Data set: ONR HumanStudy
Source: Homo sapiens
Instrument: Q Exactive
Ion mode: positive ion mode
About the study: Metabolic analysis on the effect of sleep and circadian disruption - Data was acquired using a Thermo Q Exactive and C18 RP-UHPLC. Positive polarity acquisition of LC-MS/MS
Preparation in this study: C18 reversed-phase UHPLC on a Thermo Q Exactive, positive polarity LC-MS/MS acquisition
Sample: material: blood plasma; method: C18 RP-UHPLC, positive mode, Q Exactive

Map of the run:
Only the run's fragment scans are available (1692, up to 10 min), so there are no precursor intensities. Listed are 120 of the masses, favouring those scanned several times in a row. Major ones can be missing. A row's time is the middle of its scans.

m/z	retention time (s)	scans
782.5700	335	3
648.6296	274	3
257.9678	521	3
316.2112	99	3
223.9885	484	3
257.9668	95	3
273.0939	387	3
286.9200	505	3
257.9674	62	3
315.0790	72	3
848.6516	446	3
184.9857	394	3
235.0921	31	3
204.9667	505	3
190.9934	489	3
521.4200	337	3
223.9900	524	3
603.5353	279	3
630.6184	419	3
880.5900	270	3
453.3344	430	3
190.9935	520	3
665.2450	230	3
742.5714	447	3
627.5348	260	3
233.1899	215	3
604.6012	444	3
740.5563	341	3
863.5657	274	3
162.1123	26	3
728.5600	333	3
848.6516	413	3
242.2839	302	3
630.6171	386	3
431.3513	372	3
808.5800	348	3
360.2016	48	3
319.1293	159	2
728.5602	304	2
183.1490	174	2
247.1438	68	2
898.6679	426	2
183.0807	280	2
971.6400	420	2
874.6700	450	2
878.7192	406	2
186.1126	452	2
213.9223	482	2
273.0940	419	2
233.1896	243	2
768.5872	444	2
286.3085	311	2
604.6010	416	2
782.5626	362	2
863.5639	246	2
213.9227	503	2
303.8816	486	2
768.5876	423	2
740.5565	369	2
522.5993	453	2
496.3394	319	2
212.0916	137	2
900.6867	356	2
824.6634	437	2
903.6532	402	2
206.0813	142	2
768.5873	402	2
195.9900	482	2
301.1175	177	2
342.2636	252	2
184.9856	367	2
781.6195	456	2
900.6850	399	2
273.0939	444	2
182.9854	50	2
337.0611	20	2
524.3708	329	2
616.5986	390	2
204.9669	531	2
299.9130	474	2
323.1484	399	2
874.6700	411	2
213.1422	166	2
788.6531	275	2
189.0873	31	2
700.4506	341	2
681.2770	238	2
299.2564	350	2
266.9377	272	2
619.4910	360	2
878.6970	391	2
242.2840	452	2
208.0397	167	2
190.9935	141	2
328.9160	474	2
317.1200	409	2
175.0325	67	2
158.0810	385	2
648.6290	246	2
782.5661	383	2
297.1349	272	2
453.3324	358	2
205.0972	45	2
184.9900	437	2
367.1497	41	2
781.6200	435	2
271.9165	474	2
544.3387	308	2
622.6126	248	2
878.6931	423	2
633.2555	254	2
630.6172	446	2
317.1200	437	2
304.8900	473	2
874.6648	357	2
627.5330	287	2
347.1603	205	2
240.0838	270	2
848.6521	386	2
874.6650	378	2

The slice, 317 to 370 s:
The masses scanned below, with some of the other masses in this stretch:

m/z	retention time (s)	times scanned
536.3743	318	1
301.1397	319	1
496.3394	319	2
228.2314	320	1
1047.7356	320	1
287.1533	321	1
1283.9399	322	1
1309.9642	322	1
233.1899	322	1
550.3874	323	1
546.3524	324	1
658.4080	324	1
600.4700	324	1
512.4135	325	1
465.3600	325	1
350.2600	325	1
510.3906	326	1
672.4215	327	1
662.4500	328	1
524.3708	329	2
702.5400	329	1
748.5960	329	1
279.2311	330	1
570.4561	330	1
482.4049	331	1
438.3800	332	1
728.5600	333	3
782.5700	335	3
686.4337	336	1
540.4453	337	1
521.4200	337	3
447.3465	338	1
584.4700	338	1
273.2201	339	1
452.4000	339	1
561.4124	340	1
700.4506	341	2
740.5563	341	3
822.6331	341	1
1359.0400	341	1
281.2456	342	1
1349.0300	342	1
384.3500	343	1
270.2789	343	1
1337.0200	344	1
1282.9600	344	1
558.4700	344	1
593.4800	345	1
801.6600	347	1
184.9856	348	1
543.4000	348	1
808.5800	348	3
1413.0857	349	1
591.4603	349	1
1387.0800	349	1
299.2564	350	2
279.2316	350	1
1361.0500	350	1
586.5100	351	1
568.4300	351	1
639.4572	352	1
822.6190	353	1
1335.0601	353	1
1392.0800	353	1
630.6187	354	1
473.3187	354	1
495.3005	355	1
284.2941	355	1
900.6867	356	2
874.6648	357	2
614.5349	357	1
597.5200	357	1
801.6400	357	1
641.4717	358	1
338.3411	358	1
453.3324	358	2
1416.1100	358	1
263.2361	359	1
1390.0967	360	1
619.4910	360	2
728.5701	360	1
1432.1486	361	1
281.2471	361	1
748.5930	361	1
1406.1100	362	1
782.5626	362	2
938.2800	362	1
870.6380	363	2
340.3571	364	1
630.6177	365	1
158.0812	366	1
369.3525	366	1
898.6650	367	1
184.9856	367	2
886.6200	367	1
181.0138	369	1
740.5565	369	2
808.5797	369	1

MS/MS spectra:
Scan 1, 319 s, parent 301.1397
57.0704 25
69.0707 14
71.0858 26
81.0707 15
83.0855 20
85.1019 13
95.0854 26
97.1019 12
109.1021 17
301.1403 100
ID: Ion C16H22NaO4+, likely [M+Na]+ of C16H22O4; structure open. (p = 0.79).
Peak formulas, by exact mass:
- 301.1403: C16H22NaO4+ (precursor)
- 109.1021: C8H13+
- 97.1019: C7H13+
- 95.0854: C7H11+
- 85.1019: C6H13+
- 83.0855: C6H11+
- 81.0707: C6H9+
- 71.0858: C5H11+
- 69.0707: C5H9+
- 57.0704: C4H9+

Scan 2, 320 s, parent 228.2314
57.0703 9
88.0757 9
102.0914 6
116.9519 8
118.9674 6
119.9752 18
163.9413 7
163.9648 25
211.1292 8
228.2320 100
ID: The ion is C14H30NO+. A better scan would help confirm this.

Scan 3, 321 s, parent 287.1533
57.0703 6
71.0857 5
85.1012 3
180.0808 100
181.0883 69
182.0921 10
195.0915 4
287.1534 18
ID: Ion C20H19N2+, likely [M+H]+ of C20H18N2; structure open. (p = 0.72).
Peak formulas, by exact mass:
- 287.1534: C20H19N2+ (precursor)
- 181.0883: C13H11N+•
- 180.0808: C13H10N+
- 71.0857: C5H11+
- 57.0703: C4H9+

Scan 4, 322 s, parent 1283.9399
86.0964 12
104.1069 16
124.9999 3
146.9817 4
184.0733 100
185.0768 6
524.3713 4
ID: Low-mass fragments fit 104.1069 C5H14NO+, 86.0964 C5H12N+. No confident formula. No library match.

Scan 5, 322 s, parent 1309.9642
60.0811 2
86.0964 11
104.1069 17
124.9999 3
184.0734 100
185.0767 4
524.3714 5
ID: Low-mass fragments fit 104.1069 C5H14NO+, 86.0964 C5H12N+. No confident formula. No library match.

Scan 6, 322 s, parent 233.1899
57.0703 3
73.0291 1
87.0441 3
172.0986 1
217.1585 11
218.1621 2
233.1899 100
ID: Tentative composition C16H25O+. A better scan would help confirm this. (p = 0.88).
Peak formulas, by exact mass:
- 233.1899: C16H25O+ (precursor)
- 217.1585: C15H21O+
- 57.0703: C4H9+

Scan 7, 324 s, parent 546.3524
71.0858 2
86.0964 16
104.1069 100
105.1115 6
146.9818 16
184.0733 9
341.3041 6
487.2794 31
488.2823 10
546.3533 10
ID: Ion C26H54NNaO7P+, likely [M+Na]+ of C26H54NO7P; structure open. (p = 0.98). Class: Glycerophospholipids.
Peak formulas, by exact mass:
- 546.3533: C26H54NNaO7P+ (precursor)
- 487.2794: C23H45NaO7P+
- 341.3041: C21H41O3+
- 146.9818: C2H5NaO4P+
- 104.1069: C5H14NO+
- 86.0964: C5H12N+

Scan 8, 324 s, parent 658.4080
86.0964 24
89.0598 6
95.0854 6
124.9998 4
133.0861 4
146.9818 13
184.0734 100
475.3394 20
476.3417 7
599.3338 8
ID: Low-mass fragments fit 95.0854 C7H11+, 89.0598 C4H9O2+, 86.0964 C5H12N+. No confident formula. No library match.

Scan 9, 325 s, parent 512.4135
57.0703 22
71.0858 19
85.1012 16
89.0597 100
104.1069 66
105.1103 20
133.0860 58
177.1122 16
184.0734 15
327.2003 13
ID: The ion is C26H58NO8+. (p = 0.93). Class: Organooxygen compounds. A better scan would help confirm this.
Peak formulas, by exact mass:
- 327.2003: C14H31O8+
- 177.1122: C8H17O4+
- 133.0860: C6H13O3+
- 89.0597: C4H9O2+
- 85.1012: C6H13+
- 71.0858: C5H11+
- 57.0703: C4H9+

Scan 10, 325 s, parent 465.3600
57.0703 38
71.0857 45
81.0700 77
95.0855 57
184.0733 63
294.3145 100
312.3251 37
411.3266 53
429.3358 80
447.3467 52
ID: Losses from the precursor: 3 H2O to 411.3266. Low-mass fragments fit 95.0855 C7H11+, 81.0700 C6H9+, 71.0857 C5H11+, 57.0703 C4H9+. No confident formula. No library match.

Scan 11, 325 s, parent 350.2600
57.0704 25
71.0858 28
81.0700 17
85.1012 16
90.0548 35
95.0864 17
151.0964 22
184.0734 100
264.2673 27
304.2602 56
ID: Low-mass fragments fit 95.0864 C7H11+, 90.0548 C3H8NO2+, 85.1012 C6H13+, 81.0700 C6H9+, 71.0858 C5H11+, 57.0704 C4H9+. No confident formula. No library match.

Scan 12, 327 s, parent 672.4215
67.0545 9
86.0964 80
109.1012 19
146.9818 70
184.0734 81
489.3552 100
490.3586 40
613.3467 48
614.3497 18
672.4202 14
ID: Tentatively the lipid PC 25:1;O (C33H64NO9P, [M+Na]+). (p = 0.50).
Peak formulas, by exact mass:
- 672.4202: C33H64NNaO9P+ (precursor)
- 613.3467: C30H55NaO9P+
- 146.9818: C2H5NaO4P+
- 109.1012: C8H13+
- 86.0964: C5H12N+
- 67.0545: C5H7+

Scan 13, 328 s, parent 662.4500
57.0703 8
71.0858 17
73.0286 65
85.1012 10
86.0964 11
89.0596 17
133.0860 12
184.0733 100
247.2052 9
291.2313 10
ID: Low-mass fragments fit 89.0596 C4H9O2+, 86.0964 C5H12N+, 85.1012 C6H13+, 73.0286 C3H5O2+, 71.0858 C5H11+, 57.0703 C4H9+. No confident formula. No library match.

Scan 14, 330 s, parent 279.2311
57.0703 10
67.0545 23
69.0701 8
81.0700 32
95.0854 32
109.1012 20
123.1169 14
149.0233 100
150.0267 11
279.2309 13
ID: The ion is C18H31O2+. (p = 1.00). Class: Fatty Acyls.
Peak formulas, by exact mass:
- 279.2309: C18H31O2+ (precursor)
- 123.1169: C9H15+
- 109.1012: C8H13+
- 95.0854: C7H11+
- 81.0700: C6H9+
- 69.0701: C5H9+
- 67.0545: C5H7+
- 57.0703: C4H9+

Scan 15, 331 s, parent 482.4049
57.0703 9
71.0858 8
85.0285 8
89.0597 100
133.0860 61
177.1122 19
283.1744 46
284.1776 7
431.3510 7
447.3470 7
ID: Ion C25H56NO7+, likely [M+NH4]+ of C25H52O7; structure open. (p = 0.83).
Chance of each structure for C25H52O7 [M+NH4]+:
- CCCCCCCCCCCCCOCCOCCOCCOCCOCCOCCO, p=0.13
- CCCCCCCCCCCC(C)OCCOCCOCCOCCOCCOCCO (in silico), p=0.07
- none of these, p=0.80
Peak formulas, by exact mass:
- 283.1744: C12H27O7+
- 85.0285: C4H5O2+
- 71.0858: C5H11+
- 57.0703: C4H9+

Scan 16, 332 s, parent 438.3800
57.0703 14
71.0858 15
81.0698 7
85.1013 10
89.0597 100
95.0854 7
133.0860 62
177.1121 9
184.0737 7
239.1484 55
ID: Ion C23H52NO6+, likely [M+NH4]+ of C23H48O6; structure open. (p = 0.87). Class: Organooxygen compounds.
Chance of each structure for C23H48O6 [M+NH4]+:
- 2-[2-[2-[2-(2-tridecoxyethoxy)ethoxy]ethoxy]ethoxy]ethanol, CCCCCCCCCCCCCOCCOCCOCCOCCOCCO, p=0.13
- CCCCCCCCCCCC(C)OCCOCCOCCOCCOCCO (in silico), p=0.08
- CCCCCCCC(CCCCC)OCCOCCOCCOCCOCCO, p=0.03
- none of these, p=0.76
Peak formulas, by exact mass:
- 239.1484: C10H23O6+
- 95.0854: C7H11+
- 85.1013: C6H13+
- 81.0698: C6H9+
- 71.0858: C5H11+
- 57.0703: C4H9+

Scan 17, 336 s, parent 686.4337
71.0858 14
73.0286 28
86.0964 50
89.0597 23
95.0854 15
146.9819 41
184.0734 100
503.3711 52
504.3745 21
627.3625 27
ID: Tentative composition C34H66NNaO9P+. A better scan would help confirm this. (p = 0.87).
Peak formulas, by exact mass:
- 627.3625: C31H57NaO9P+
- 146.9819: C2H5NaO4P+
- 95.0854: C7H11+
- 86.0964: C5H12N+
- 73.0286: C3H5O2+
- 71.0858: C5H11+

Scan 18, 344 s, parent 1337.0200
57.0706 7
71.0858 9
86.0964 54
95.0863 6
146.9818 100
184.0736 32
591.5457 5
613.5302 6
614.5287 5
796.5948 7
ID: Low-mass fragments fit 95.0863 C7H11+, 86.0964 C5H12N+, 71.0858 C5H11+, 57.0706 C4H9+. No confident formula. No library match.

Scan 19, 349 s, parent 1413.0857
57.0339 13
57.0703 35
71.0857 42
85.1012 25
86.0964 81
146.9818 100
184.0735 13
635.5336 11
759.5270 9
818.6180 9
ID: Low-mass fragments fit 86.0964 C5H12N+, 85.1012 C6H13+, 71.0857 C5H11+, 57.0703 C4H9+, 57.0339 C3H5O+. No confident formula. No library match.

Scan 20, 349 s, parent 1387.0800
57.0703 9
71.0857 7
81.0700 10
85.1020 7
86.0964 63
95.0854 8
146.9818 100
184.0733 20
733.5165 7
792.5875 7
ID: Low-mass fragments fit 95.0854 C7H11+, 86.0964 C5H12N+, 85.1020 C6H13+, 81.0700 C6H9+, 71.0857 C5H11+, 57.0703 C4H9+. No confident formula. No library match.

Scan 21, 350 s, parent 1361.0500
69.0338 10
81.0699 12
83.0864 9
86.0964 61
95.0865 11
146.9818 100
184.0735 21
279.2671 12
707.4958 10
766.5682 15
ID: Low-mass fragments fit 95.0865 C7H11+, 86.0964 C5H12N+, 83.0864 C6H11+, 81.0699 C6H9+, 69.0338 C4H5O+. No confident formula. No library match.

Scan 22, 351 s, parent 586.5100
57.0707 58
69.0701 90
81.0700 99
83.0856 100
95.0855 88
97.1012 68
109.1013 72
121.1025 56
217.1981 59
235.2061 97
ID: Low-mass fragments fit 109.1013 C8H13+, 97.1012 C7H13+, 95.0855 C7H11+, 83.0856 C6H11+, 81.0700 C6H9+, 69.0701 C5H9+, 57.0707 C4H9+. No confident formula. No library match.

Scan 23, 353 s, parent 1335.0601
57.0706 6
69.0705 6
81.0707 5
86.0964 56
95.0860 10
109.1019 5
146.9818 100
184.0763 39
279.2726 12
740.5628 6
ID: Low-mass fragments fit 109.1019 C8H13+, 95.0860 C7H11+, 86.0964 C5H12N+, 81.0707 C6H9+, 69.0705 C5H9+, 57.0706 C4H9+. No confident formula. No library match.

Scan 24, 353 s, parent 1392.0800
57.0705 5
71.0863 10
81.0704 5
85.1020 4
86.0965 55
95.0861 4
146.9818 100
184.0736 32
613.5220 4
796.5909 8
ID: Low-mass fragments fit 86.0965 C5H12N+, 71.0863 C5H11+. No confident formula. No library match.

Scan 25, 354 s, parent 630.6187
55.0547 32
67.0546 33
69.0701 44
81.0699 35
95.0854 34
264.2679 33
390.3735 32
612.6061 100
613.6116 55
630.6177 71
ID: Cer 18:1;O2/24:1, C42H81NO3, [M+H-H2O]+; ceramide by its class-specific fragments. Double-bond positions are not determined.
Peak formulas, by exact mass:
- 630.6177: C42H80NO2+ (precursor)
- 613.6116: C42H79NO+•
- 612.6061: C42H78NO+
- 390.3735: C26H48NO+
- 264.2679: C18H34N+
- 95.0854: C7H11+
- 81.0699: C6H9+
- 69.0701: C5H9+
- 67.0546: C5H7+
- 55.0547: C4H7+

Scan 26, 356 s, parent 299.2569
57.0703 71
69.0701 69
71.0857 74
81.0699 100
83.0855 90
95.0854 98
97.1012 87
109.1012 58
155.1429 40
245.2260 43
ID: The ion is C18H35O3+. (p = 1.00). Class: Fatty Acyls.
Peak formulas, by exact mass:
- 245.2260: C18H29+
- 155.1429: C10H19O+
- 109.1012: C8H13+
- 97.1012: C7H13+
- 95.0854: C7H11+
- 83.0855: C6H11+
- 81.0699: C6H9+
- 71.0857: C5H11+
- 69.0701: C5H9+
- 57.0703: C4H9+

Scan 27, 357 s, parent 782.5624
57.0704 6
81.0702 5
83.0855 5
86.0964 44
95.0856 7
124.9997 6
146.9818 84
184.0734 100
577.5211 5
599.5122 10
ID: The ion is C42H82NNaO8P+. (p = 0.95). Class: Glycerophospholipids.
Peak formulas, by exact mass:
- 577.5211: C37H69O4+
- 146.9818: C2H5NaO4P+
- 95.0856: C7H11+
- 86.0964: C5H12N+
- 83.0855: C6H11+
- 81.0702: C6H9+
- 57.0704: C4H9+

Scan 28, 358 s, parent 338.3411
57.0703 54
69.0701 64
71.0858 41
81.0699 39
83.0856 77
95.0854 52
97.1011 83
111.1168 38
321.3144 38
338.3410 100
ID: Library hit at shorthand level: FA 22:1 amide | C22H43NO | [M+H]+. Belongs to fatty acid amide.
Peak formulas, by exact mass:
- 338.3410: C22H44NO+ (precursor)
- 321.3144: C22H41O+
- 111.1168: C8H15+
- 97.1011: C7H13+
- 95.0854: C7H11+
- 83.0856: C6H11+
- 81.0699: C6H9+
- 71.0858: C5H11+
- 69.0701: C5H9+
- 57.0703: C4H9+

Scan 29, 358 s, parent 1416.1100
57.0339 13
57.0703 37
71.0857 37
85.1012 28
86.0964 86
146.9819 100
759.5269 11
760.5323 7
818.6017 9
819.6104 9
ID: Low-mass fragments fit 86.0964 C5H12N+, 85.1012 C6H13+, 71.0857 C5H11+, 57.0703 C4H9+, 57.0339 C3H5O+. No confident formula. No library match.

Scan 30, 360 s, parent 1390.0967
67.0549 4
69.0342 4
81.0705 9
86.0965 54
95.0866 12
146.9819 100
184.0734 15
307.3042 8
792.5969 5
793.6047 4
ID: Low-mass fragments fit 86.0965 C5H12N+, 81.0705 C6H9+. No confident formula. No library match.

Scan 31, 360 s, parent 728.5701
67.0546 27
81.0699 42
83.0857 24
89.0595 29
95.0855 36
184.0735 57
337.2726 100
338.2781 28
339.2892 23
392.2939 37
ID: Low-mass fragments fit 95.0855 C7H11+, 89.0595 C4H9O2+, 83.0857 C6H11+, 81.0699 C6H9+, 67.0546 C5H7+. No confident formula. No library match.

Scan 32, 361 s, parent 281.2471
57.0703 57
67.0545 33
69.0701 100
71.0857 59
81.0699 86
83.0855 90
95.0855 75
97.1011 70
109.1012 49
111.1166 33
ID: The ion is C18H33O2+. (p = 1.00). Class: Fatty Acyls.
Peak formulas, by exact mass:
- 111.1166: C8H15+
- 109.1012: C8H13+
- 97.1011: C7H13+
- 95.0855: C7H11+
- 83.0855: C6H11+
- 81.0699: C6H9+
- 71.0857: C5H11+
- 69.0701: C5H9+
- 67.0545: C5H7+
- 57.0703: C4H9+

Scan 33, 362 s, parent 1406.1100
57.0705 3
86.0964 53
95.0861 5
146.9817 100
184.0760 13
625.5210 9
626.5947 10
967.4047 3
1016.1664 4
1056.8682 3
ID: Low-mass fragments fit 95.0861 C7H11+, 86.0964 C5H12N+. No confident formula. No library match.

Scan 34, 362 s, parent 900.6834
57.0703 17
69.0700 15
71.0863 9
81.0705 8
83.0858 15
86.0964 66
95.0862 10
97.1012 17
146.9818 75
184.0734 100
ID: The ion is C52H96NNaO7P+. (p = 0.92). Class: Glycerophospholipids. Another ion of the same compound would help confirm this.
Peak formulas, by exact mass:
- 146.9818: C2H5NaO4P+
- 97.1012: C7H13+
- 95.0862: C7H11+
- 86.0964: C5H12N+
- 83.0858: C6H11+
- 81.0705: C6H9+
- 71.0863: C5H11+
- 69.0700: C5H9+
- 57.0703: C4H9+

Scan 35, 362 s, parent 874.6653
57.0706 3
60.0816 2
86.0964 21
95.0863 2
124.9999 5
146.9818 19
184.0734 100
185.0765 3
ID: Ion C52H93NO7P+, likely [M+H]+ of C52H92NO7P; structure open. (p = 0.96). Class: Glycerophospholipids.
Peak formulas, by exact mass:
- 184.0734: C5H15NO4P+
- 124.9999: C2H6O4P+
- 86.0964: C5H12N+

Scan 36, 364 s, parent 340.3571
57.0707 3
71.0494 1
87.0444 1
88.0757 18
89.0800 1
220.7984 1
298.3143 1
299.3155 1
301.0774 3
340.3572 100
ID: Ion C22H46NO+, likely [M+H]+ of C22H45NO; structure open. (p = 0.97).
Chance of each structure for C22H45NO [M+H]+:
- N-octadecylbutanamide, CCCCCCCCCCCCCCCCCCNC(=O)CCC, p=0.47
- 2-methyl-N-octadecylpropanamide, CCCCCCCCCCCCCCCCCCNC(=O)C(C)C, p=0.04
- none of these, p=0.49
Peak formulas, by exact mass:
- 340.3572: C22H46NO+ (precursor)
- 88.0757: C4H10NO+
- 71.0494: C4H7O+
- 57.0707: C4H9+

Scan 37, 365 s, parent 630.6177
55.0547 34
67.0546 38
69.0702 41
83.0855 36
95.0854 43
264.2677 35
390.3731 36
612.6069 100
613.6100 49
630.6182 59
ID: Level 3: Cer 18:1;O2/24:1 | C42H81NO3 | [M+H-H2O]+. Double-bond positions are not determined.
Peak formulas, by exact mass:
- 630.6182: C42H80NO2+ (precursor)
- 612.6069: C42H78NO+
- 390.3731: C26H48NO+
- 264.2677: C18H34N+
- 95.0854: C7H11+
- 83.0855: C6H11+
- 69.0702: C5H9+
- 67.0546: C5H7+
- 55.0547: C4H7+

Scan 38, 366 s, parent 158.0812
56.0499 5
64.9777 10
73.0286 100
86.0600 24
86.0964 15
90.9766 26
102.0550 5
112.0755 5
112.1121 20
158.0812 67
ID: The ion is C7H12NO3+. (p = 0.97).
Peak formulas, by exact mass:
- 158.0812: C7H12NO3+ (precursor)
- 112.0755: C6H10NO+
- 102.0550: C4H8NO2+
- 86.0964: C5H12N+
- 86.0600: C4H8NO+
- 73.0286: C3H5O2+
- 56.0499: C3H6N+

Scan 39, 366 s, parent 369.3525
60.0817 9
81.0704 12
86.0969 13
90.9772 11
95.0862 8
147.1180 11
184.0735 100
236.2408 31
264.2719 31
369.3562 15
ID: Low-mass fragments fit 95.0862 C7H11+, 86.0969 C5H12N+, 81.0704 C6H9+, 60.0817 C3H10N+. No confident formula. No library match.

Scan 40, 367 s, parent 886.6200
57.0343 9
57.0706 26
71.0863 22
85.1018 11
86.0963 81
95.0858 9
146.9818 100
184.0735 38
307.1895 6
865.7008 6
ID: Low-mass fragments fit 95.0858 C7H11+, 86.0963 C5H12N+, 85.1018 C6H13+, 71.0863 C5H11+, 57.0706 C4H9+, 57.0343 C3H5O+. No confident formula. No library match.

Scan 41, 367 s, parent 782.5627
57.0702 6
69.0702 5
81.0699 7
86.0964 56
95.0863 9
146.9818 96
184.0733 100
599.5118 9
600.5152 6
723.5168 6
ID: The ion is C42H82NNaO8P+. (p = 0.95). Class: Glycerophospholipids.
Peak formulas, by exact mass:
- 599.5118: C34H73NaO4P+
- 146.9818: C2H5NaO4P+
- 95.0863: C7H11+
- 86.0964: C5H12N+
- 81.0699: C6H9+
- 69.0702: C5H9+
- 57.0702: C4H9+

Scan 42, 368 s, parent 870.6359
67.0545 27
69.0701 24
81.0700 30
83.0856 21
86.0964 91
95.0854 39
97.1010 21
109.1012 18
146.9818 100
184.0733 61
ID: Low-mass fragments fit 109.1012 C8H13+, 97.1010 C7H13+, 95.0854 C7H11+, 86.0964 C5H12N+, 83.0856 C6H11+, 81.0700 C6H9+, 69.0701 C5H9+, 67.0545 C5H7+. No confident formula. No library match.

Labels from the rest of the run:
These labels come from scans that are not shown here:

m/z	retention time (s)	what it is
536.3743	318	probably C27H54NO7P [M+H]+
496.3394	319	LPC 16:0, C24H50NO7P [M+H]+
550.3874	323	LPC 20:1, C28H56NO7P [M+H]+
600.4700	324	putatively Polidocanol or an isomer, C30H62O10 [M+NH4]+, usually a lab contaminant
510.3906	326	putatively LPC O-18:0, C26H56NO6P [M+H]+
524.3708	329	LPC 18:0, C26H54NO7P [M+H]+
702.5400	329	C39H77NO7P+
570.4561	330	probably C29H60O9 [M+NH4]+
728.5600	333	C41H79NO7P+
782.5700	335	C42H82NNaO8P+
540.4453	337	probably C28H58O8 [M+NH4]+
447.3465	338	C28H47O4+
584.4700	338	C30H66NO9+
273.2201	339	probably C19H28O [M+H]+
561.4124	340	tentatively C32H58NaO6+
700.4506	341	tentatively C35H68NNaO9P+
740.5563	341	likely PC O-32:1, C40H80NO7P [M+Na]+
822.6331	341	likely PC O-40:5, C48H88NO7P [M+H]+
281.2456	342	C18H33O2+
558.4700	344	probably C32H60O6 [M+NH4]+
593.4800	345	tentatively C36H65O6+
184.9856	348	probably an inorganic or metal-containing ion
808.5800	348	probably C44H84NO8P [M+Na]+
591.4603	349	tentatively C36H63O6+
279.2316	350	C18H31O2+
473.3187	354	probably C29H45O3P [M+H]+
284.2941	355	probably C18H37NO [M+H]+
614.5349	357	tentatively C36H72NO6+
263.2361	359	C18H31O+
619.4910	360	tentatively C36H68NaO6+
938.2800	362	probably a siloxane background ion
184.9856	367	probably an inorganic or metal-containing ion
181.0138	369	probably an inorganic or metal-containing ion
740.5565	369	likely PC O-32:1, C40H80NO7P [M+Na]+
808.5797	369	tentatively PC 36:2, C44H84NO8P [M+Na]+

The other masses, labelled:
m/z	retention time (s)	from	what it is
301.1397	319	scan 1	probably C16H22O4 [M+Na]+
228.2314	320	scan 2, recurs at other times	probably C14H30NO+ (perhaps background, or a peak's tail)
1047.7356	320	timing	probably [2M+H]+ of the molecule that gives 546.3524 (C26H54NO7P)
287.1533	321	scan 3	probably C20H18N2 [M+H]+
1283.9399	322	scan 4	no label
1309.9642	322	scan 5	no label
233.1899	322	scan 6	tentatively C16H25O+
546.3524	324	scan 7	probably C26H54NO7P [M+Na]+
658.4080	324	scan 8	no label
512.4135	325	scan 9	probably C26H58NO8+
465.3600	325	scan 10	no label
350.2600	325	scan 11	no label
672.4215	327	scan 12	tentatively PC 25:1;O, C33H64NO9P [M+Na]+
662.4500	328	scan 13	no label
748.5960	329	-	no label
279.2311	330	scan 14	C18H31O2+
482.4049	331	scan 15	probably C25H52O7 [M+NH4]+
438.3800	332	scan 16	probably C23H48O6 [M+NH4]+
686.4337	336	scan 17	tentatively C34H66NNaO9P+
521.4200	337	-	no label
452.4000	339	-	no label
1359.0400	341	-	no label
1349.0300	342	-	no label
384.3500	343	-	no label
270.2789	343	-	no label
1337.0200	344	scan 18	no label
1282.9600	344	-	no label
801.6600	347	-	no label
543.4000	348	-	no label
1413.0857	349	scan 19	no label
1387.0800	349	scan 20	no label
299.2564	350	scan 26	C18H35O3+
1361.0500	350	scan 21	no label
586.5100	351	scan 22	no label
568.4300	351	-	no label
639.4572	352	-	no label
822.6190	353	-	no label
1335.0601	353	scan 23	no label
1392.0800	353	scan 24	no label
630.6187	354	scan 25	Cer 18:1;O2/24:1, C42H81NO3 [M+H-H2O]+
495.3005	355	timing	probably [M+Na]+ of the molecule that gives 473.3187 (C29H45O3P)
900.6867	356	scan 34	probably C52H96NNaO7P+
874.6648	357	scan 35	probably C52H92NO7P [M+H]+
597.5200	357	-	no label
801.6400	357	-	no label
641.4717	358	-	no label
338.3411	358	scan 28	putatively FA 22:1 amide, C22H43NO [M+H]+, usually a lab contaminant
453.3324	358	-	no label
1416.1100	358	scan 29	no label
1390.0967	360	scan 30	no label
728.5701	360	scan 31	no label
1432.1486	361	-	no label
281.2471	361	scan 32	C18H33O2+
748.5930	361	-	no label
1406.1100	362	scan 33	no label
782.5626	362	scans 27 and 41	C42H82NNaO8P+
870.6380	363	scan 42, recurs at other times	no label (perhaps background, or a peak's tail)
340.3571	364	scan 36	probably C22H45NO [M+H]+
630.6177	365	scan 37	Cer 18:1;O2/24:1, C42H81NO3 [M+H-H2O]+
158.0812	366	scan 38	C7H12NO3+
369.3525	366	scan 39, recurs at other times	no label (perhaps background, or a peak's tail)
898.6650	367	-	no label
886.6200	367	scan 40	no label

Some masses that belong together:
- At 324 s, 2 masses probably come from one molecule, C26H54NO7P: 546.3524 [M+Na]+ and 1047.7356 [2M+H]+.
- At 354 s, 2 masses probably come from one molecule, C29H45O3P: 473.3187 [M+H]+ and 495.3005 [M+Na]+.